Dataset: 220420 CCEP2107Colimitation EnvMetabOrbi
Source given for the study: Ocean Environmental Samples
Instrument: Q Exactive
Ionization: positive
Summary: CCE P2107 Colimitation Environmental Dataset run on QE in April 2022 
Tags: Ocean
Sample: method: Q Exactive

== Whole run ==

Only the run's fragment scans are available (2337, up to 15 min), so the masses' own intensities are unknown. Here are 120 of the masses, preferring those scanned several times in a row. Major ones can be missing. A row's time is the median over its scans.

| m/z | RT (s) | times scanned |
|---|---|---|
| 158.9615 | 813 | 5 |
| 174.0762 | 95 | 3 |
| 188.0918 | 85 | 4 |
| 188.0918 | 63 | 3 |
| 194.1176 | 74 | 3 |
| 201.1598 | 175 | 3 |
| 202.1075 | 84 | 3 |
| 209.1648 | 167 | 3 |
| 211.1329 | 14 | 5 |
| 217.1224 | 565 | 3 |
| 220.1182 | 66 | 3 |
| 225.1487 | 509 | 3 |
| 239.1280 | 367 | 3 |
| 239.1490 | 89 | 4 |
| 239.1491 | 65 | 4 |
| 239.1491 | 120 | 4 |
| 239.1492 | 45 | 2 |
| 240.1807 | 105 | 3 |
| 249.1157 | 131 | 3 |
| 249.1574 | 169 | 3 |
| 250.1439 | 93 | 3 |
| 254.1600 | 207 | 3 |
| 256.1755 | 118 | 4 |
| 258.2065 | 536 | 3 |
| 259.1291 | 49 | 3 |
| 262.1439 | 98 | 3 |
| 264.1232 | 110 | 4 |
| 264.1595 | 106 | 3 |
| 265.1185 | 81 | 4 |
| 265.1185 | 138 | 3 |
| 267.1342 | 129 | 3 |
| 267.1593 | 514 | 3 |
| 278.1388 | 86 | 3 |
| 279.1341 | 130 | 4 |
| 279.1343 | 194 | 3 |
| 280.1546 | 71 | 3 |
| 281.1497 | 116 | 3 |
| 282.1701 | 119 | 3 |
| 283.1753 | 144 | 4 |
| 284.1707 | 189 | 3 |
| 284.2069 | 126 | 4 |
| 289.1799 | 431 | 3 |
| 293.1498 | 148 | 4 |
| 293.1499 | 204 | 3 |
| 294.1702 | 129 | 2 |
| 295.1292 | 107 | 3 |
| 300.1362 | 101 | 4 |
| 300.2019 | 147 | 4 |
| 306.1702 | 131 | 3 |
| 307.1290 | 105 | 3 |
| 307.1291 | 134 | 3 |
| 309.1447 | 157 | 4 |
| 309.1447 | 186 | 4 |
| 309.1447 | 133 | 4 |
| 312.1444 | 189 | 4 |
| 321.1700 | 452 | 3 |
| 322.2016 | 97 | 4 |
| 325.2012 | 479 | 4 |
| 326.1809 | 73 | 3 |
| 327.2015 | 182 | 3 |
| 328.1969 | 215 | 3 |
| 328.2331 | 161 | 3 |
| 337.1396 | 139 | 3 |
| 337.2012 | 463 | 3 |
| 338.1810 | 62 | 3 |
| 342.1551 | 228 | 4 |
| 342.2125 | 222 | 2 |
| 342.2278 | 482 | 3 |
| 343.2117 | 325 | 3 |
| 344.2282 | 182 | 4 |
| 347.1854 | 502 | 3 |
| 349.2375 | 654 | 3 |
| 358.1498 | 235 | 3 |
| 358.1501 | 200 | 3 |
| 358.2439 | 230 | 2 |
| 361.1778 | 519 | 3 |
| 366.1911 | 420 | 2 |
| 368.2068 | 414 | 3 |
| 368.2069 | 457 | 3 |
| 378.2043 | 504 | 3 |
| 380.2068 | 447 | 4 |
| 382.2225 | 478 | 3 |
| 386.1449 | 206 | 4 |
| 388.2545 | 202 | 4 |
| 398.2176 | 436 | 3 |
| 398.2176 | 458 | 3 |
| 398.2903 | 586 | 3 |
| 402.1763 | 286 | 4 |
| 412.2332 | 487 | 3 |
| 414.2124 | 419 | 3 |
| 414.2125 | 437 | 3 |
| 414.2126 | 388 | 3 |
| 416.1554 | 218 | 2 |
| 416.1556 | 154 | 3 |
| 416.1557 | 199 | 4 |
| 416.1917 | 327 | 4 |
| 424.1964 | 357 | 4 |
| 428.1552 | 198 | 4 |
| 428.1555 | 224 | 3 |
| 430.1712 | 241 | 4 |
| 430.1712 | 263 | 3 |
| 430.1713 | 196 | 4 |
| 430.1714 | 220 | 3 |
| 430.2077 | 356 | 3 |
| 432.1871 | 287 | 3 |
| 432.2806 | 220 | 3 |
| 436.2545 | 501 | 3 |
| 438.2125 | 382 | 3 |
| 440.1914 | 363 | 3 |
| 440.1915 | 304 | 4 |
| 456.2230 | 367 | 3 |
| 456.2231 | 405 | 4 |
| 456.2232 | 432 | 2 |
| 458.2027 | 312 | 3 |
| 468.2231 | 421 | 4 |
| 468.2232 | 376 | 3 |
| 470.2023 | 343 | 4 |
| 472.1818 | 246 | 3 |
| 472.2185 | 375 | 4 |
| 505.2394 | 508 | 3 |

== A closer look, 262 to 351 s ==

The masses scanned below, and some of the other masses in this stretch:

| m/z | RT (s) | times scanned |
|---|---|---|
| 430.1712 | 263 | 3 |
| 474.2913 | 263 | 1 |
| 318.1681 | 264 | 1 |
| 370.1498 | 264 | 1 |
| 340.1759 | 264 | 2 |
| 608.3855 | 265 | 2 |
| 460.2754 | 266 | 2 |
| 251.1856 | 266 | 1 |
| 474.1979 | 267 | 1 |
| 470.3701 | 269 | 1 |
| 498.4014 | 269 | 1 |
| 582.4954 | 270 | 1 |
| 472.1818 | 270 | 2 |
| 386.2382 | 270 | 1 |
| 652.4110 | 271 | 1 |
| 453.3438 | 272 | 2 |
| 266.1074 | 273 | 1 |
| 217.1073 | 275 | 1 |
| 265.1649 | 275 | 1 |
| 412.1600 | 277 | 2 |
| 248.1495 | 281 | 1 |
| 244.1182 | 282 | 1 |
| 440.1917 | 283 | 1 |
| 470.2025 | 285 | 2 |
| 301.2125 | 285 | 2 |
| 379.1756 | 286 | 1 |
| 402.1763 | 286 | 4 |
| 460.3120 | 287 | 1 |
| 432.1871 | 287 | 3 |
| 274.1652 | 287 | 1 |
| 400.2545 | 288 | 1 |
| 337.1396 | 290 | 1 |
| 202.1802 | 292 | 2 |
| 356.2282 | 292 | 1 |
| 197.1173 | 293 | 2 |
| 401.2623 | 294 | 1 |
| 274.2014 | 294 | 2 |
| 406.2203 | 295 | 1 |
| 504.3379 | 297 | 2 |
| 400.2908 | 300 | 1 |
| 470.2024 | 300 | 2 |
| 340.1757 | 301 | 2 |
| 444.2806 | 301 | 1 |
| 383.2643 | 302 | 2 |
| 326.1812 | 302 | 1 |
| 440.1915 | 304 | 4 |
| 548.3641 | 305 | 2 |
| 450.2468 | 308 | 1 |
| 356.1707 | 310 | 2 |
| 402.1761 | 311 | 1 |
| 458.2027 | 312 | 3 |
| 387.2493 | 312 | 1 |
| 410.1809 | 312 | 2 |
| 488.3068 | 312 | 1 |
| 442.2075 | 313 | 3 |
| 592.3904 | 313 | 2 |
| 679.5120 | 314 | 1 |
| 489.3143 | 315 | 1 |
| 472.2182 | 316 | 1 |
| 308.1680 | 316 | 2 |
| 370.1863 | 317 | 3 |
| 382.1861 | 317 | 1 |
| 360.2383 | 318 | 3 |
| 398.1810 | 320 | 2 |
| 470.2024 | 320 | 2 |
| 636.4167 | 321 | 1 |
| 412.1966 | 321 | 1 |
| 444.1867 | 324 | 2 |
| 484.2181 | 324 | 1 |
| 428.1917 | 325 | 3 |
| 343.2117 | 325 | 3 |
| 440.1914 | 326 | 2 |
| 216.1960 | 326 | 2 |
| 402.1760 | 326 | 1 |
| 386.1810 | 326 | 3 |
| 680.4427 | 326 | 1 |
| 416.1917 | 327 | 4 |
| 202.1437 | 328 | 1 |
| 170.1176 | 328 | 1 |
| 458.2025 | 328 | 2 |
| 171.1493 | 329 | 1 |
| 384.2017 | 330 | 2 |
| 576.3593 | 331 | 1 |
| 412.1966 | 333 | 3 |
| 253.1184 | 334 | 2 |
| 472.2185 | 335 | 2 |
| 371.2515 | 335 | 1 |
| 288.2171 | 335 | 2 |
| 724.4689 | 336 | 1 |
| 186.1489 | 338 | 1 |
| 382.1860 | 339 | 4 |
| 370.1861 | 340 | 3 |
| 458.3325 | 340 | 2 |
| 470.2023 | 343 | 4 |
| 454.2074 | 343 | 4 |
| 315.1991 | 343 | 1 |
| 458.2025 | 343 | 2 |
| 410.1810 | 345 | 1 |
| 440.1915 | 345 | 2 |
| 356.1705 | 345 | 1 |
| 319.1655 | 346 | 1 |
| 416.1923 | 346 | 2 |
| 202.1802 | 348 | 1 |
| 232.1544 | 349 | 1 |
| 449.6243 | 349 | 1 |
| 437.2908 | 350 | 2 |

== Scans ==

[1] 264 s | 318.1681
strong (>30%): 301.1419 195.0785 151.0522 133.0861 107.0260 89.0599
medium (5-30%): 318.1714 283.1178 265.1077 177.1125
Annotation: [M+NH4]+ of C12H25ClO6; best candidate, uncertain: OCCOCCOCCOCCOCCOCCCl.
Annotated peaks: 318.1714 C12H29ClNO6+ precursor; 301.1419 C12H26ClO6+ (NH3 lost); 151.0522 C6H12ClO2+; 133.0861 C6H13O3+; 107.0260 C4H8ClO+; 89.0599 C4H9O2+
Candidates for C12H25ClO6 [M+NH4]+, with the chance of each: 0.56 OCCOCCOCCOCCOCCOCCCl; 0.44 other

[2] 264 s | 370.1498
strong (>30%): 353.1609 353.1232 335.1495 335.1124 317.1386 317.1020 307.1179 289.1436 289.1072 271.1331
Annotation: Likely formula C17H20O8 ([M+NH4]+, ion C17H24NO8+).
Annotated peaks: 353.1232 C17H21O8+ (NH3 lost); 335.1124 C17H19O7+ (H2O + NH3 lost); 317.1020 C17H17O6+ (2 H2O + NH3 lost); 307.1179 C16H19O6+ (CH5NO2 lost); 289.1072 C16H17O5+

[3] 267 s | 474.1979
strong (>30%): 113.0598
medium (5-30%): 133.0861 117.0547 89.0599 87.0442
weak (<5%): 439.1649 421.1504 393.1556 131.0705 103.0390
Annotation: Likely formula C21H28O11 ([M+NH4]+, ion C21H32NO11+). This scan alone may not settle the call.
Annotated peaks: 133.0861 C6H13O3+; 131.0705 C6H11O3+; 117.0547 C5H9O3+; 113.0598 C6H9O2+; 103.0390 C4H7O3+; 89.0599 C4H9O2+; 87.0442 C4H7O2+

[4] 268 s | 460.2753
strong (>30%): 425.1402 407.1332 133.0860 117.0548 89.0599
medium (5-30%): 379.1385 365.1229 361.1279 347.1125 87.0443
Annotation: Likely formula C19H38O11 ([M+NH4]+, ion C19H42NO11+). Much of the strong signal is not assigned to this ion.

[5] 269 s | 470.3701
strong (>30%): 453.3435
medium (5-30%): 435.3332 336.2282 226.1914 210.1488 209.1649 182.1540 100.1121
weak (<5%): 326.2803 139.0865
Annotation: [M+NH4]+ of C24H44N4O4; best candidate, uncertain: O=C1CCCCC(=O)NCCCCCCNC(=O)CCCCC(=O)NCCCCCCN1. Class: Lactams.
Annotated peaks: 453.3435 C24H45N4O4+ (NH3 lost); 435.3332 C24H43N4O3+ (H2O + NH3 lost); 326.2803 C18H36N3O2+; 226.1914 C12H24N3O+; 210.1488 C12H20NO2+; 209.1649 C12H21N2O+; 182.1540 C11H20NO+; 100.1121 C6H14N+
Candidates for C24H44N4O4 [M+NH4]+, with the chance of each: 0.68 O=C1CCCCC(=O)NCCCCCCNC(=O)CCCCC(=O)NCCCCCCN1; 0.32 other

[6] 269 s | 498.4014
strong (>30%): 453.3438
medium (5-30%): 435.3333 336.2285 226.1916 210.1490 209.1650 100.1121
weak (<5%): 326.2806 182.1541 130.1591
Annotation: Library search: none. Formula: undetermined. Neutral losses: C2H7N to 453.3438. Small ions: 100.1121 C6H14N+.

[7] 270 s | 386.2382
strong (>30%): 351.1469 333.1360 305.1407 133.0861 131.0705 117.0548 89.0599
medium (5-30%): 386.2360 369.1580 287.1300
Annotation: Likely formula C16H32O9 ([M+NH4]+, ion C16H36NO9+). Much of the strong signal is not assigned to this ion.

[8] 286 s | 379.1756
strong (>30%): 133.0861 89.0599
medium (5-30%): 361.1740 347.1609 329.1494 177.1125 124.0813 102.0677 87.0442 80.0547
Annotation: Likely formula C20H26O7 ([M+H]+, ion C20H27O7+).
Annotated peaks: 177.1125 C8H17O4+; 133.0861 C6H13O3+; 89.0599 C4H9O2+; 87.0442 C4H7O2+

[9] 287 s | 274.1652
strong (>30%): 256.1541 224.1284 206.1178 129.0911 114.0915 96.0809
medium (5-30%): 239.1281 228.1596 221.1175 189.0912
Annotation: [M+H]+ of C13H23NO5; best candidate, uncertain: 6-[(6-methoxy-6-oxohexyl)amino]-6-oxohexanoic acid, COC(=O)CCCCCNC(=O)CCCCC(=O)O. Class: Fatty Acyls.
Annotated peaks: 256.1541 C13H22NO4+ (H2O lost); 239.1281 C13H19O4+ (H2O + NH3 lost); 228.1596 C12H22NO3+ (CH2O2 lost); 224.1284 C12H18NO3+; 221.1175 C13H17O3+ (2 H2O + NH3 lost); 206.1178 C12H16NO2+; 189.0912 C12H13O2+; 129.0911 C7H13O2+; 114.0915 C6H12NO+; 96.0809 C6H10N+
Candidates for C13H23NO5 [M+H]+, with the chance of each: 0.64 6-[(6-methoxy-6-oxohexyl)amino]-6-oxohexanoic acid, COC(=O)CCCCCNC(=O)CCCCC(=O)O; 0.36 other

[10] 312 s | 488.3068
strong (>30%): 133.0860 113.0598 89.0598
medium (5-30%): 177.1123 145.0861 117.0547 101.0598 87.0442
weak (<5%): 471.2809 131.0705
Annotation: Tentatively CCOC(=O)CCOCCOCCOCCOCCOCCOCCOCCOCCO or a related isomer (C21H42O11, [M+NH4]+).
Annotated peaks: 177.1123 C8H17O4+; 145.0861 C7H13O3+; 133.0860 C6H13O3+; 131.0705 C6H11O3+; 117.0547 C5H9O3+; 113.0598 C6H9O2+; 101.0598 C5H9O2+; 89.0598 C4H9O2+; 87.0442 C4H7O2+
Candidates for C21H42O11 [M+NH4]+, with the chance of each: 0.27 CCOC(=O)CCOCCOCCOCCOCCOCCOCCOCCOCCO; 0.73 other

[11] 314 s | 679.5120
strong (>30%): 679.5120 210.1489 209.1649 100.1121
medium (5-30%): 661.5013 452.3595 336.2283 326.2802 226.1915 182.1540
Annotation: Tentatively O=C1CCCCC(=O)NCCCCCCNC(=O)CCCCC(=O)NCCCCCCNC(=O)CCCCC(=O)NCCCCCCN1 or a related isomer (C36H66N6O6, [M+H]+). Class: Lactams.
Annotated peaks: 679.5120 C36H67N6O6+ precursor; 661.5013 C36H65N6O5+ (H2O lost); 452.3595 C24H46N5O3+; 336.2283 C18H30N3O3+; 326.2802 C18H36N3O2+; 226.1915 C12H24N3O+; 210.1489 C12H20NO2+; 209.1649 C12H21N2O+; 182.1540 C11H20NO+; 100.1121 C6H14N+
Candidates for C36H66N6O6 [M+H]+, with the chance of each: 0.35 O=C1CCCCC(=O)NCCCCCCNC(=O)CCCCC(=O)NCCCCCCNC(=O)CCCCC(=O)NCCCCCCN1; 0.65 other

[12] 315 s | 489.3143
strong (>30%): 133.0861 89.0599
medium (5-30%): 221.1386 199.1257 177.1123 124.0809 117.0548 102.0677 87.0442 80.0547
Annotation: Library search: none. Formula: undetermined. Small ions: 133.0861 C6H13O3+, 117.0548 C5H9O3+, 89.0599 C4H9O2+, 87.0442 C4H7O2+. Often a marker: 133.0861 (polyethylene glycol unit), 89.0599 (polyethylene glycol unit); isomers are possible.

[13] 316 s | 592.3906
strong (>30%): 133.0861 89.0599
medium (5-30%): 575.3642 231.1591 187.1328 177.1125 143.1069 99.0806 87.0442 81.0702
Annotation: Likely formula C26H54O13 ([M+NH4]+, ion C26H58NO13+). Class: Organooxygen compounds.
Annotated peaks: 575.3642 C26H55O13+ (NH3 lost); 231.1591 C12H23O4+; 187.1328 C10H19O3+; 177.1125 C8H17O4+; 143.1069 C8H15O2+; 133.0861 C6H13O3+; 99.0806 C6H11O+; 89.0599 C4H9O2+; 87.0442 C4H7O2+; 81.0702 C6H9+

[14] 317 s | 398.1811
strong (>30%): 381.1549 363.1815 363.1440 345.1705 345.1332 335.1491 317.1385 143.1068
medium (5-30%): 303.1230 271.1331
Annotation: Likely formula C19H24O8 ([M+NH4]+, ion C19H28NO8+).
Annotated peaks: 381.1549 C19H25O8+ (NH3 lost); 363.1440 C19H23O7+ (H2O + NH3 lost); 345.1332 C19H21O6+ (2 H2O + NH3 lost); 335.1491 C18H23O6+ (CH5NO2 lost); 317.1385 C18H21O5+; 303.1230 C17H19O5+; 271.1331 C17H19O3+; 143.1068 C8H15O2+

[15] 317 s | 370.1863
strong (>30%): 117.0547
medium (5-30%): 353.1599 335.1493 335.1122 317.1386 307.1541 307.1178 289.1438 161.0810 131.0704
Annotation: Likely formula C18H24O7 ([M+NH4]+, ion C18H28NO7+).
Annotated peaks: 353.1599 C18H25O7+ (NH3 lost); 335.1493 C18H23O6+ (H2O + NH3 lost); 317.1386 C18H21O5+ (2 H2O + NH3 lost); 307.1541 C17H23O5+ (CH5NO2 lost); 307.1178 C16H19O6+; 289.1438 C17H21O4+; 161.0810 C7H13O4+; 131.0704 C6H11O3+; 117.0547 C5H9O3+

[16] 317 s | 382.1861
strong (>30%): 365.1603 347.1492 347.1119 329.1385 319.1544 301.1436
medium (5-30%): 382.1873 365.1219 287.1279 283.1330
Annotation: Composition C19H28NO7+; not identified further.
Annotated peaks: 382.1873 C19H28NO7+ precursor; 365.1603 C19H25O7+ (NH3 lost); 347.1492 C19H23O6+ (H2O + NH3 lost); 329.1385 C19H21O5+ (2 H2O + NH3 lost); 319.1544 C18H23O5+ (CH5NO2 lost); 301.1436 C18H21O4+; 287.1279 C17H19O4+; 283.1330 C18H19O3+

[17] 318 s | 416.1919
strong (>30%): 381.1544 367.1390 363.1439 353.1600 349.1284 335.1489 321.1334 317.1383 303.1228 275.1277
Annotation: Likely formula C19H26O9 ([M+NH4]+, ion C19H30NO9+).
Annotated peaks: 381.1544 C19H25O8+ (H2O + NH3 lost); 367.1390 C18H23O8+; 363.1439 C19H23O7+ (2 H2O + NH3 lost); 353.1600 C18H25O7+ (CH5NO2 lost); 349.1284 C18H21O7+; 335.1489 C18H23O6+; 321.1334 C17H21O6+; 317.1383 C18H21O5+; 303.1228 C17H19O5+; 275.1277 C16H19O4+

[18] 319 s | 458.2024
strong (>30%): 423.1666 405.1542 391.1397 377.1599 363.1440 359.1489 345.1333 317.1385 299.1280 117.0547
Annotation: Likely formula C21H28O10 ([M+NH4]+, ion C21H32NO10+).
Annotated peaks: 423.1666 C21H27O9+ (H2O + NH3 lost); 405.1542 C21H25O8+ (2 H2O + NH3 lost); 391.1397 C20H23O8+; 377.1599 C20H25O7+; 363.1440 C19H23O7+; 359.1489 C20H23O6+; 345.1333 C19H21O6+; 317.1385 C18H21O5+; 299.1280 C18H19O4+; 117.0547 C5H9O3+

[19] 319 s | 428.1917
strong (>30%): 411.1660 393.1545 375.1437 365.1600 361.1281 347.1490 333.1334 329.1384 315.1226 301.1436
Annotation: Likely formula C20H26O9 ([M+NH4]+, ion C20H30NO9+).
Annotated peaks: 411.1660 C20H27O9+ (NH3 lost); 393.1545 C20H25O8+ (H2O + NH3 lost); 375.1437 C20H23O7+ (2 H2O + NH3 lost); 365.1600 C19H25O7+ (CH5NO2 lost); 361.1281 C19H21O7+; 347.1490 C19H23O6+; 333.1334 C18H21O6+; 329.1384 C19H21O5+; 315.1226 C18H19O5+; 301.1436 C18H21O4+

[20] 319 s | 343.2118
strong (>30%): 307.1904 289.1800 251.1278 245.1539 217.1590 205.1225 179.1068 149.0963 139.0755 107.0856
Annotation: Composition C18H31O6+; not identified further.
Annotated peaks: 307.1904 C18H27O4+ (2 H2O lost); 289.1800 C18H25O3+ (3 H2O lost); 245.1539 C16H21O2+; 217.1590 C15H21O+; 179.1068 C11H15O2+; 149.0963 C10H13O+; 139.0755 C8H11O2+; 107.0856 C8H11+

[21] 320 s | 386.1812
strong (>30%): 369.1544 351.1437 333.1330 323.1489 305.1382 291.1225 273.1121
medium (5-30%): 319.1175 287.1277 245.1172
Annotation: Likely formula C18H24O8 ([M+NH4]+, ion C18H28NO8+).
Annotated peaks: 369.1544 C18H25O8+ (NH3 lost); 351.1437 C18H23O7+ (H2O + NH3 lost); 333.1330 C18H21O6+ (2 H2O + NH3 lost); 323.1489 C17H23O6+ (CH5NO2 lost); 319.1175 C17H19O6+; 305.1382 C17H21O5+; 291.1225 C16H19O5+; 287.1277 C17H19O4+; 273.1121 C16H17O4+; 245.1172 C15H17O3+

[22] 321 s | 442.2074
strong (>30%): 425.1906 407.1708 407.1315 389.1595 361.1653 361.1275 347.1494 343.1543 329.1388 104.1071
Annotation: Composition C21H32NO9+; not identified further.
Annotated peaks: 407.1708 C21H27O8+ (H2O + NH3 lost); 389.1595 C21H25O7+ (2 H2O + NH3 lost); 361.1653 C20H25O6+; 361.1275 C19H21O7+; 347.1494 C19H23O6+; 343.1543 C20H23O5+; 329.1388 C19H21O5+

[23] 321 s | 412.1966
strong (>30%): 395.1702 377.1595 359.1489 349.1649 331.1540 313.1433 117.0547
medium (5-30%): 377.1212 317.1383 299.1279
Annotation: Likely formula C20H26O8 ([M+NH4]+, ion C20H30NO8+).
Annotated peaks: 395.1702 C20H27O8+ (NH3 lost); 377.1595 C20H25O7+ (H2O + NH3 lost); 359.1489 C20H23O6+ (2 H2O + NH3 lost); 349.1649 C19H25O6+ (CH5NO2 lost); 331.1540 C19H23O5+; 317.1383 C18H21O5+; 313.1433 C19H21O4+; 299.1279 C18H19O4+; 117.0547 C5H9O3+

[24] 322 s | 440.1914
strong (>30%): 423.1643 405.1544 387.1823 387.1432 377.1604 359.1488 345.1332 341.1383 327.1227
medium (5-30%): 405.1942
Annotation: Likely formula C21H26O9 ([M+NH4]+, ion C21H30NO9+).
Annotated peaks: 423.1643 C21H27O9+ (NH3 lost); 405.1544 C21H25O8+ (H2O + NH3 lost); 387.1432 C21H23O7+ (2 H2O + NH3 lost); 377.1604 C20H25O7+ (CH5NO2 lost); 359.1488 C20H23O6+; 345.1332 C19H21O6+; 341.1383 C20H21O5+; 327.1227 C19H19O5+

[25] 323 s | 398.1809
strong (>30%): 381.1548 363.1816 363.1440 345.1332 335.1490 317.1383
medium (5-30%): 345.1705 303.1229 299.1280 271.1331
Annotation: Likely formula C19H24O8 ([M+NH4]+, ion C19H28NO8+).
Annotated peaks: 381.1548 C19H25O8+ (NH3 lost); 363.1440 C19H23O7+ (H2O + NH3 lost); 345.1332 C19H21O6+ (2 H2O + NH3 lost); 335.1490 C18H23O6+ (CH5NO2 lost); 317.1383 C18H21O5+; 303.1229 C17H19O5+; 299.1280 C18H19O4+; 271.1331 C17H19O3+

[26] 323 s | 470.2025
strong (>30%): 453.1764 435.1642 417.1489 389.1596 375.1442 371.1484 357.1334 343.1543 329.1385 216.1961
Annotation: Composition C22H32NO10+; not identified further.
Annotated peaks: 453.1764 C22H29O10+ (NH3 lost); 435.1642 C22H27O9+ (H2O + NH3 lost); 389.1596 C21H25O7+; 375.1442 C20H23O7+; 371.1484 C21H23O6+; 357.1334 C20H21O6+; 343.1543 C20H23O5+; 329.1385 C19H21O5+; 216.1961 C12H26NO2+

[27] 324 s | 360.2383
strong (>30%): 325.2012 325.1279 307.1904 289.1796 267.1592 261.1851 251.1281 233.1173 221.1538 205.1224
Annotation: Likely formula C18H30O6 ([M+NH4]+, ion C18H34NO6+).
Annotated peaks: 325.2012 C18H29O5+ (H2O + NH3 lost); 307.1904 C18H27O4+ (2 H2O + NH3 lost); 289.1796 C18H25O3+; 267.1592 C15H23O4+; 261.1851 C17H25O2+

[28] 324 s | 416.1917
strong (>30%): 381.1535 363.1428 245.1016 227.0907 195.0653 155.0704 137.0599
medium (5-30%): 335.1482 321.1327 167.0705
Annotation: Likely formula C19H26O9 ([M+NH4]+, ion C19H30NO9+).
Annotated peaks: 321.1327 C17H21O6+; 245.1016 C11H17O6+; 227.0907 C11H15O5+; 195.0653 C10H11O4+; 167.0705 C9H11O3+; 155.0704 C8H11O3+; 137.0599 C8H9O2+

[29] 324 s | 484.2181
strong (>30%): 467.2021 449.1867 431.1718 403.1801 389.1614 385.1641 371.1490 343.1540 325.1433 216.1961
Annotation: Composition C23H34NO10+; not identified further.
Annotated peaks: 431.1718 C23H27O8+ (2 H2O + NH3 lost); 385.1641 C22H25O6+; 371.1490 C21H23O6+; 343.1540 C20H23O5+; 325.1433 C20H21O4+; 216.1961 C12H26NO2+

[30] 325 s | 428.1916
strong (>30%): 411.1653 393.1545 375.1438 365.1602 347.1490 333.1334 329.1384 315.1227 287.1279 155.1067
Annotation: Likely formula C20H26O9 ([M+NH4]+, ion C20H30NO9+).
Annotated peaks: 411.1653 C20H27O9+ (NH3 lost); 393.1545 C20H25O8+ (H2O + NH3 lost); 375.1438 C20H23O7+ (2 H2O + NH3 lost); 365.1602 C19H25O7+ (CH5NO2 lost); 347.1490 C19H23O6+; 333.1334 C18H21O6+; 329.1384 C19H21O5+; 315.1227 C18H19O5+; 287.1279 C17H19O4+; 155.1067 C9H15O2+

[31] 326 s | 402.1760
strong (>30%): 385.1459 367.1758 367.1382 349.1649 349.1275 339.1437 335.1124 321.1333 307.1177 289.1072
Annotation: Likely formula C18H24O9 ([M+NH4]+, ion C18H28NO9+).
Annotated peaks: 367.1382 C18H23O8+ (H2O + NH3 lost); 349.1275 C18H21O7+ (2 H2O + NH3 lost); 339.1437 C17H23O7+ (CH5NO2 lost); 335.1124 C17H19O7+; 321.1333 C17H21O6+; 307.1177 C16H19O6+; 289.1072 C16H17O5+

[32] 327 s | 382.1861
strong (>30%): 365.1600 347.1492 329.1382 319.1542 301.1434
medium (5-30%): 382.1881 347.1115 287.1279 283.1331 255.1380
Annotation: Likely formula C19H24O7 ([M+NH4]+, ion C19H28NO7+).
Annotated peaks: 382.1881 C19H28NO7+ precursor; 365.1600 C19H25O7+ (NH3 lost); 347.1492 C19H23O6+ (H2O + NH3 lost); 329.1382 C19H21O5+ (2 H2O + NH3 lost); 319.1542 C18H23O5+ (CH5NO2 lost); 301.1434 C18H21O4+; 287.1279 C17H19O4+; 283.1331 C18H19O3+; 255.1380 C17H19O2+

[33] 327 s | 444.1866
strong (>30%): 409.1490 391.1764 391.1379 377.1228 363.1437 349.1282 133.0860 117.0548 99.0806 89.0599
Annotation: Likely formula C20H26O10 ([M+NH4]+, ion C20H30NO10+).
Annotated peaks: 409.1490 C20H25O9+ (H2O + NH3 lost); 377.1228 C19H21O8+; 363.1437 C19H23O7+; 349.1282 C18H21O7+; 133.0860 C6H13O3+; 117.0548 C5H9O3+; 99.0806 C6H11O+; 89.0599 C4H9O2+

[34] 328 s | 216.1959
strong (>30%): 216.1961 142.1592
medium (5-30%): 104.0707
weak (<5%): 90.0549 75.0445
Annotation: Likely formula C12H25NO2 ([M+H]+, ion C12H26NO2+). Class: Carboxylic acids and derivatives.
Annotated peaks: 216.1961 C12H26NO2+ precursor; 142.1592 C9H20N+ (C3H6O2 lost); 104.0707 C4H10NO2+

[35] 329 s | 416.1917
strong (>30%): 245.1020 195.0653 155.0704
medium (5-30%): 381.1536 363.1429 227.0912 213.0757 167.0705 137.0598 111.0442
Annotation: Likely formula C19H26O9 ([M+NH4]+, ion C19H30NO9+).
Annotated peaks: 245.1020 C11H17O6+; 227.0912 C11H15O5+; 213.0757 C10H13O5+; 195.0653 C10H11O4+; 167.0705 C9H11O3+; 155.0704 C8H11O3+; 137.0598 C8H9O2+; 111.0442 C6H7O2+

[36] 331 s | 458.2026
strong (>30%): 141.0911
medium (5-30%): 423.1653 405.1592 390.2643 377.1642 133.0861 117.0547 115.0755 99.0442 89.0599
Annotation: Likely formula C21H28O10 ([M+NH4]+, ion C21H32NO10+).
Annotated peaks: 423.1653 C21H27O9+ (H2O + NH3 lost); 141.0911 C8H13O2+; 133.0861 C6H13O3+; 117.0547 C5H9O3+; 115.0755 C6H11O2+; 99.0442 C5H7O2+; 89.0599 C4H9O2+

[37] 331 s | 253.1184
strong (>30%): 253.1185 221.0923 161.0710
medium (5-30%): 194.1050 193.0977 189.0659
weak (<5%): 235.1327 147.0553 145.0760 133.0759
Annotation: Likely formula C12H16N2O4 ([M+H]+, ion C12H17N2O4+).
Annotated peaks: 253.1185 C12H17N2O4+ precursor; 221.0923 C11H13N2O3+ (CH4O lost); 193.0977 C10H13N2O2+ (C2H4O2 lost); 189.0659 C10H9N2O2+; 161.0710 C9H9N2O+ (C3H8O3 lost); 133.0759 C8H9N2+
Candidates for C12H16N2O4 [M+H]+, with the chance of each: 0.11 methyl 3-[5-(3-methoxy-3-oxopropyl)pyrazin-2-yl]propanoate, COC(=O)CCc1cnc(CCC(=O)OC)cn1; 0.89 other

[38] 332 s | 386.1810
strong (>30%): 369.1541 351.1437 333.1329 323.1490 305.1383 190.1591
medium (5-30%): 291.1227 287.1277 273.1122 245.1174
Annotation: Composition C18H28NO8+; not identified further.
Annotated peaks: 369.1541 C18H25O8+ (NH3 lost); 351.1437 C18H23O7+ (H2O + NH3 lost); 333.1329 C18H21O6+ (2 H2O + NH3 lost); 323.1490 C17H23O6+ (CH5NO2 lost); 305.1383 C17H21O5+; 291.1227 C16H19O5+; 287.1277 C17H19O4+; 273.1122 C16H17O4+; 245.1174 C15H17O3+; 190.1591 C13H20N+

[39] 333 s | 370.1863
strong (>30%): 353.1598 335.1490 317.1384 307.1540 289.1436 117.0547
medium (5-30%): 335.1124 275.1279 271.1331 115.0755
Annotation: Likely formula C18H24O7 ([M+NH4]+, ion C18H28NO7+).
Annotated peaks: 353.1598 C18H25O7+ (NH3 lost); 335.1490 C18H23O6+ (H2O + NH3 lost); 317.1384 C18H21O5+ (2 H2O + NH3 lost); 307.1540 C17H23O5+ (CH5NO2 lost); 289.1436 C17H21O4+; 275.1279 C16H19O4+; 271.1331 C17H19O3+; 117.0547 C5H9O3+; 115.0755 C6H11O2+

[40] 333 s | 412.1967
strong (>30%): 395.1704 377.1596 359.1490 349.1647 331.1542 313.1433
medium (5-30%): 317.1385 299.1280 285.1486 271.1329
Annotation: Likely formula C20H26O8 ([M+NH4]+, ion C20H30NO8+).
Annotated peaks: 395.1704 C20H27O8+ (NH3 lost); 377.1596 C20H25O7+ (H2O + NH3 lost); 359.1490 C20H23O6+ (2 H2O + NH3 lost); 349.1647 C19H25O6+ (CH5NO2 lost); 331.1542 C19H23O5+; 317.1385 C18H21O5+; 313.1433 C19H21O4+; 299.1280 C18H19O4+; 285.1486 C18H21O3+; 271.1329 C17H19O3+

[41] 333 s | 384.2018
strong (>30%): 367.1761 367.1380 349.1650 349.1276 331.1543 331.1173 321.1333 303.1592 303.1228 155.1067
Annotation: Likely formula C19H26O7 ([M+NH4]+, ion C19H30NO7+).
Annotated peaks: 367.1761 C19H27O7+ (NH3 lost); 349.1650 C19H25O6+ (H2O + NH3 lost); 331.1543 C19H23O5+ (2 H2O + NH3 lost); 321.1333 C17H21O6+; 303.1592 C18H23O4+; 303.1228 C17H19O5+; 155.1067 C9H15O2+

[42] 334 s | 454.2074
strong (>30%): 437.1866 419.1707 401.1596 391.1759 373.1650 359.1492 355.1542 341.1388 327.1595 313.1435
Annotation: Likely formula C22H28O9 ([M+NH4]+, ion C22H32NO9+). Class: Prenol lipids.
Annotated peaks: 419.1707 C22H27O8+ (H2O + NH3 lost); 401.1596 C22H25O7+ (2 H2O + NH3 lost); 391.1759 C21H27O7+ (CH5NO2 lost); 373.1650 C21H25O6+; 359.1492 C20H23O6+; 355.1542 C21H23O5+; 341.1388 C20H21O5+; 327.1595 C20H23O4+; 313.1435 C19H21O4+

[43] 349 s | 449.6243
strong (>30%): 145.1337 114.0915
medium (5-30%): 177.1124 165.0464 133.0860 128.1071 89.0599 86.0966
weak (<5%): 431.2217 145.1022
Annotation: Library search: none. Formula: undetermined. Small ions: 145.1337 C7H17N2O+, 133.0860 C6H13O3+, 128.1071 C7H14NO+, 114.0915 C6H12NO+, 89.0599 C4H9O2+, 86.0966 C5H12N+. Often a marker: 89.0599 (polyethylene glycol unit), 86.0966 (leucine or isoleucine immonium); isomers are possible.

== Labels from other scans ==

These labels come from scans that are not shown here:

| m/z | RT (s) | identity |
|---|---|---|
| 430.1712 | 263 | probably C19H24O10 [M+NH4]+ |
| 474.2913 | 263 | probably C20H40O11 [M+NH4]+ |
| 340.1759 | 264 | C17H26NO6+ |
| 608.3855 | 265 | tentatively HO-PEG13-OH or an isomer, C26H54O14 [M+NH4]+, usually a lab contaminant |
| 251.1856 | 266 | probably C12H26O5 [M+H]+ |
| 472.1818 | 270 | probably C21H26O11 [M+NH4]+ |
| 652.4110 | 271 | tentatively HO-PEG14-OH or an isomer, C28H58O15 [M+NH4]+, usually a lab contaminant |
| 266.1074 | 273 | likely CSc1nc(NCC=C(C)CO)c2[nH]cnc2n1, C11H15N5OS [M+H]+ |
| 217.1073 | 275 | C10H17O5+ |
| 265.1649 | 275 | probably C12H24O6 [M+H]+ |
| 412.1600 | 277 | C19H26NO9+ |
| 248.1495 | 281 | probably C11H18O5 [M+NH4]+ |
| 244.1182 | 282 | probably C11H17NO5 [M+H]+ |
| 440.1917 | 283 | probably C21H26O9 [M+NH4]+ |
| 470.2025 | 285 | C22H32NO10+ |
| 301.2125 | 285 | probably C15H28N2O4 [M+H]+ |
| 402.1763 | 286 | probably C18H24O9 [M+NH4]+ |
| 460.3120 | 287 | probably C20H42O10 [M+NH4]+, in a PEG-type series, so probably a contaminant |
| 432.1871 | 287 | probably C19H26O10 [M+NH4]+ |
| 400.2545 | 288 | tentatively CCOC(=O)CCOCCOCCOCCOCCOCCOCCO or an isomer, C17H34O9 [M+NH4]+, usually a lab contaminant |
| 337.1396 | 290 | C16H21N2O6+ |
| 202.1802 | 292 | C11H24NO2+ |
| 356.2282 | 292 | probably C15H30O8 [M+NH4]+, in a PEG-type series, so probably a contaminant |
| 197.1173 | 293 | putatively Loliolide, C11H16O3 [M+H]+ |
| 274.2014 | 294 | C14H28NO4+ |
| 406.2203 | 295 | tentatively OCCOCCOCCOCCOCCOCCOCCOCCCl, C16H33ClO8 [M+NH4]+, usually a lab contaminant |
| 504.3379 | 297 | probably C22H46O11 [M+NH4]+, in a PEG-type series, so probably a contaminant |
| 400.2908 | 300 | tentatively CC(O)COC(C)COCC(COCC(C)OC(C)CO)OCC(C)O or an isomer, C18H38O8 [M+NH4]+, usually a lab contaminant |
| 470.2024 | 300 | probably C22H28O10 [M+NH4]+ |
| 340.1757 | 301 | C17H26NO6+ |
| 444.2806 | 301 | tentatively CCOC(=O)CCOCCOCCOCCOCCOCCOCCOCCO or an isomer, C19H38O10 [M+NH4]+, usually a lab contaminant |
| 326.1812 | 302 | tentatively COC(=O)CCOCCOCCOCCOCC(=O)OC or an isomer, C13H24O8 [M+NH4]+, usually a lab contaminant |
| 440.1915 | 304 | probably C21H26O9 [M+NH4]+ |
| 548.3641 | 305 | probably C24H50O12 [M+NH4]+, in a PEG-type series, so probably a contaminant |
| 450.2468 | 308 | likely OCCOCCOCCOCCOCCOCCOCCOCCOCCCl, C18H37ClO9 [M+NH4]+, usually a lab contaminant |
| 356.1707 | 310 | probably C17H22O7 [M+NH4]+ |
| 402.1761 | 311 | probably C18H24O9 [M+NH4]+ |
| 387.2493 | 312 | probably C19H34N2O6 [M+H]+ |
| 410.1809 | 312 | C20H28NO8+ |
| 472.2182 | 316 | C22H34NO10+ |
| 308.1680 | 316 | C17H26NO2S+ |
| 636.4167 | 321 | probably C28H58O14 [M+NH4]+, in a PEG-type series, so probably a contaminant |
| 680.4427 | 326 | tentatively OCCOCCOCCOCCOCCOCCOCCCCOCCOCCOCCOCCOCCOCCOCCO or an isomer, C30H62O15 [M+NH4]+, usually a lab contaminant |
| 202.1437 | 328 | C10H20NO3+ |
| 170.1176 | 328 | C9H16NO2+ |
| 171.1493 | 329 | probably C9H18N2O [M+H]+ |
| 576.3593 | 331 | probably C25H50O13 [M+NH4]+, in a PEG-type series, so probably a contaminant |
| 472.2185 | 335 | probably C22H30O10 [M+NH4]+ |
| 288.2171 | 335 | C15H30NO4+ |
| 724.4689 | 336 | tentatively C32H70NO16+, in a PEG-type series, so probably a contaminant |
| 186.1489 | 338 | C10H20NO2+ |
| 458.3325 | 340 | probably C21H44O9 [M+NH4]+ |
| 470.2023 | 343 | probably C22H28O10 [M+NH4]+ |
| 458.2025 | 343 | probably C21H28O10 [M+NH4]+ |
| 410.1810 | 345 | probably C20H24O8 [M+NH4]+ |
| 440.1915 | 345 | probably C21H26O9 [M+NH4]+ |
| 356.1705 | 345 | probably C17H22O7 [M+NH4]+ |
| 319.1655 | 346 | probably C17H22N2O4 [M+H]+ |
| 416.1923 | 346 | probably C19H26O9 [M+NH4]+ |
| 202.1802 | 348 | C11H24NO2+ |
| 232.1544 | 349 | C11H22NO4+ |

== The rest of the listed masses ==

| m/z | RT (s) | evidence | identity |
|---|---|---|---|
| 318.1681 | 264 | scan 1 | tentatively OCCOCCOCCOCCOCCOCCCl, C12H25ClO6 [M+NH4]+, usually a lab contaminant |
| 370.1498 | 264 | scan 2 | probably C17H20O8 [M+NH4]+ |
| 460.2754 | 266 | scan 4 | probably C19H38O11 [M+NH4]+ (the spectrum may be mixed), in a PEG-type series, so probably a contaminant |
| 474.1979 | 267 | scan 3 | probably C21H28O11 [M+NH4]+ |
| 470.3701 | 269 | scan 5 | tentatively O=C1CCCCC(=O)NCCCCCCNC(=O)CCCCC(=O)NCCCCCCN1, C24H44N4O4 [M+NH4]+, usually a lab contaminant |
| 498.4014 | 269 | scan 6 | unknown |
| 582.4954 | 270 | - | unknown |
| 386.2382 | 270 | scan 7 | probably C16H32O9 [M+NH4]+ (the spectrum may be mixed) |
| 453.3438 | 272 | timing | probably [M+H]+ of the molecule that gives 470.3701 (tentatively O=C1CCCCC(=O)NCCCCCCNC(=O)CCCCC(=O)NCCCCCCN1), usually a lab contaminant |
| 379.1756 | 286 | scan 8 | probably C20H26O7 [M+H]+ |
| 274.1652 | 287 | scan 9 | tentatively 6-[(6-methoxy-6-oxohexyl)amino]-6-oxohexanoic acid, C13H23NO5 [M+H]+, usually a lab contaminant |
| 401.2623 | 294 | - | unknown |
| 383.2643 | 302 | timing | probably [M+H]+ of the molecule that gives 400.2908 (tentatively CC(O)COC(C)COCC(COCC(C)OC(C)CO)OCC(C)O or an isomer), usually a lab contaminant |
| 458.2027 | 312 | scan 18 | probably C21H28O10 [M+NH4]+ |
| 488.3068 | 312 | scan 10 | tentatively CCOC(=O)CCOCCOCCOCCOCCOCCOCCOCCOCCO or an isomer, C21H42O11 [M+NH4]+, usually a lab contaminant |
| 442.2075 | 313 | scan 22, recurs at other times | C21H32NO9+ (perhaps background, or a peak's tail) |
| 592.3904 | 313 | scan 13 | probably C26H54O13 [M+NH4]+, in a PEG-type series, so probably a contaminant |
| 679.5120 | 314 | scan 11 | tentatively O=C1CCCCC(=O)NCCCCCCNC(=O)CCCCC(=O)NCCCCCCNC(=O)CCCCC(=O)NCCCCCCN1 or an isomer, C36H66N6O6 [M+H]+, usually a lab contaminant |
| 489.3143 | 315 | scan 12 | unknown |
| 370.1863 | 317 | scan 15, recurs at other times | probably C18H24O7 [M+NH4]+ (perhaps background, or a peak's tail) |
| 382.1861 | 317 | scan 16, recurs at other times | C19H28NO7+ (perhaps background, or a peak's tail) |
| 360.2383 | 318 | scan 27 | probably C18H30O6 [M+NH4]+ |
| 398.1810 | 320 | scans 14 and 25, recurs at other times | probably C19H24O8 [M+NH4]+ (perhaps background, or a peak's tail) |
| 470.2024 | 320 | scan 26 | C22H32NO10+ |
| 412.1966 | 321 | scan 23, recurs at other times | probably C20H26O8 [M+NH4]+ (perhaps background, or a peak's tail) |
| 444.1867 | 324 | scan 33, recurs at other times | probably C20H26O10 [M+NH4]+ (perhaps background, or a peak's tail) |
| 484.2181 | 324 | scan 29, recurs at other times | C23H34NO10+ (perhaps background, or a peak's tail) |
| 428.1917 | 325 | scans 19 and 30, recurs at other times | probably C20H26O9 [M+NH4]+ (perhaps background, or a peak's tail) |
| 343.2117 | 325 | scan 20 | C18H31O6+ |
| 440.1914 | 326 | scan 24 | probably C21H26O9 [M+NH4]+ |
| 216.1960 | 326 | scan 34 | probably C12H25NO2 [M+H]+ |
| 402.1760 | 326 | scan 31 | probably C18H24O9 [M+NH4]+ |
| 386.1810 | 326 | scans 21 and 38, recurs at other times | probably C18H24O8 [M+NH4]+ (perhaps background, or a peak's tail) |
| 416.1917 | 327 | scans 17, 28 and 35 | probably C19H26O9 [M+NH4]+ |
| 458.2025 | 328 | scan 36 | probably C21H28O10 [M+NH4]+ |
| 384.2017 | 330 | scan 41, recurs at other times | probably C19H26O7 [M+NH4]+ (perhaps background, or a peak's tail) |
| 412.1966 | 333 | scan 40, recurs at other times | probably C20H26O8 [M+NH4]+ (perhaps background, or a peak's tail) |
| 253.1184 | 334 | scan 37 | probably C12H16N2O4 [M+H]+ |
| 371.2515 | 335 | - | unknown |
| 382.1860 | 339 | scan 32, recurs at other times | probably C19H24O7 [M+NH4]+ (perhaps background, or a peak's tail) |
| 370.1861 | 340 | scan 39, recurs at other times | probably C18H24O7 [M+NH4]+ (perhaps background, or a peak's tail) |
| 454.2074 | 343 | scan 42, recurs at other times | probably C22H28O9 [M+NH4]+ (perhaps background, or a peak's tail) |
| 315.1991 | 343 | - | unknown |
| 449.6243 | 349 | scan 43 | unknown |
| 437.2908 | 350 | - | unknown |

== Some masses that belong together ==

- At 269 s, 2 masses probably come from one molecule, tentatively O=C1CCCCC(=O)NCCCCCCNC(=O)CCCCC(=O)NCCCCCCN1 (C24H44N4O4), usually a lab contaminant: 470.3701 [M+NH4]+ and 453.3438 [M+H]+.
- At 300 s, 2 masses probably come from one molecule, tentatively CC(O)COC(C)COCC(COCC(C)OC(C)CO)OCC(C)O or an isomer (C18H38O8), usually a lab contaminant: 400.2908 [M+NH4]+ and 383.2643 [M+H]+.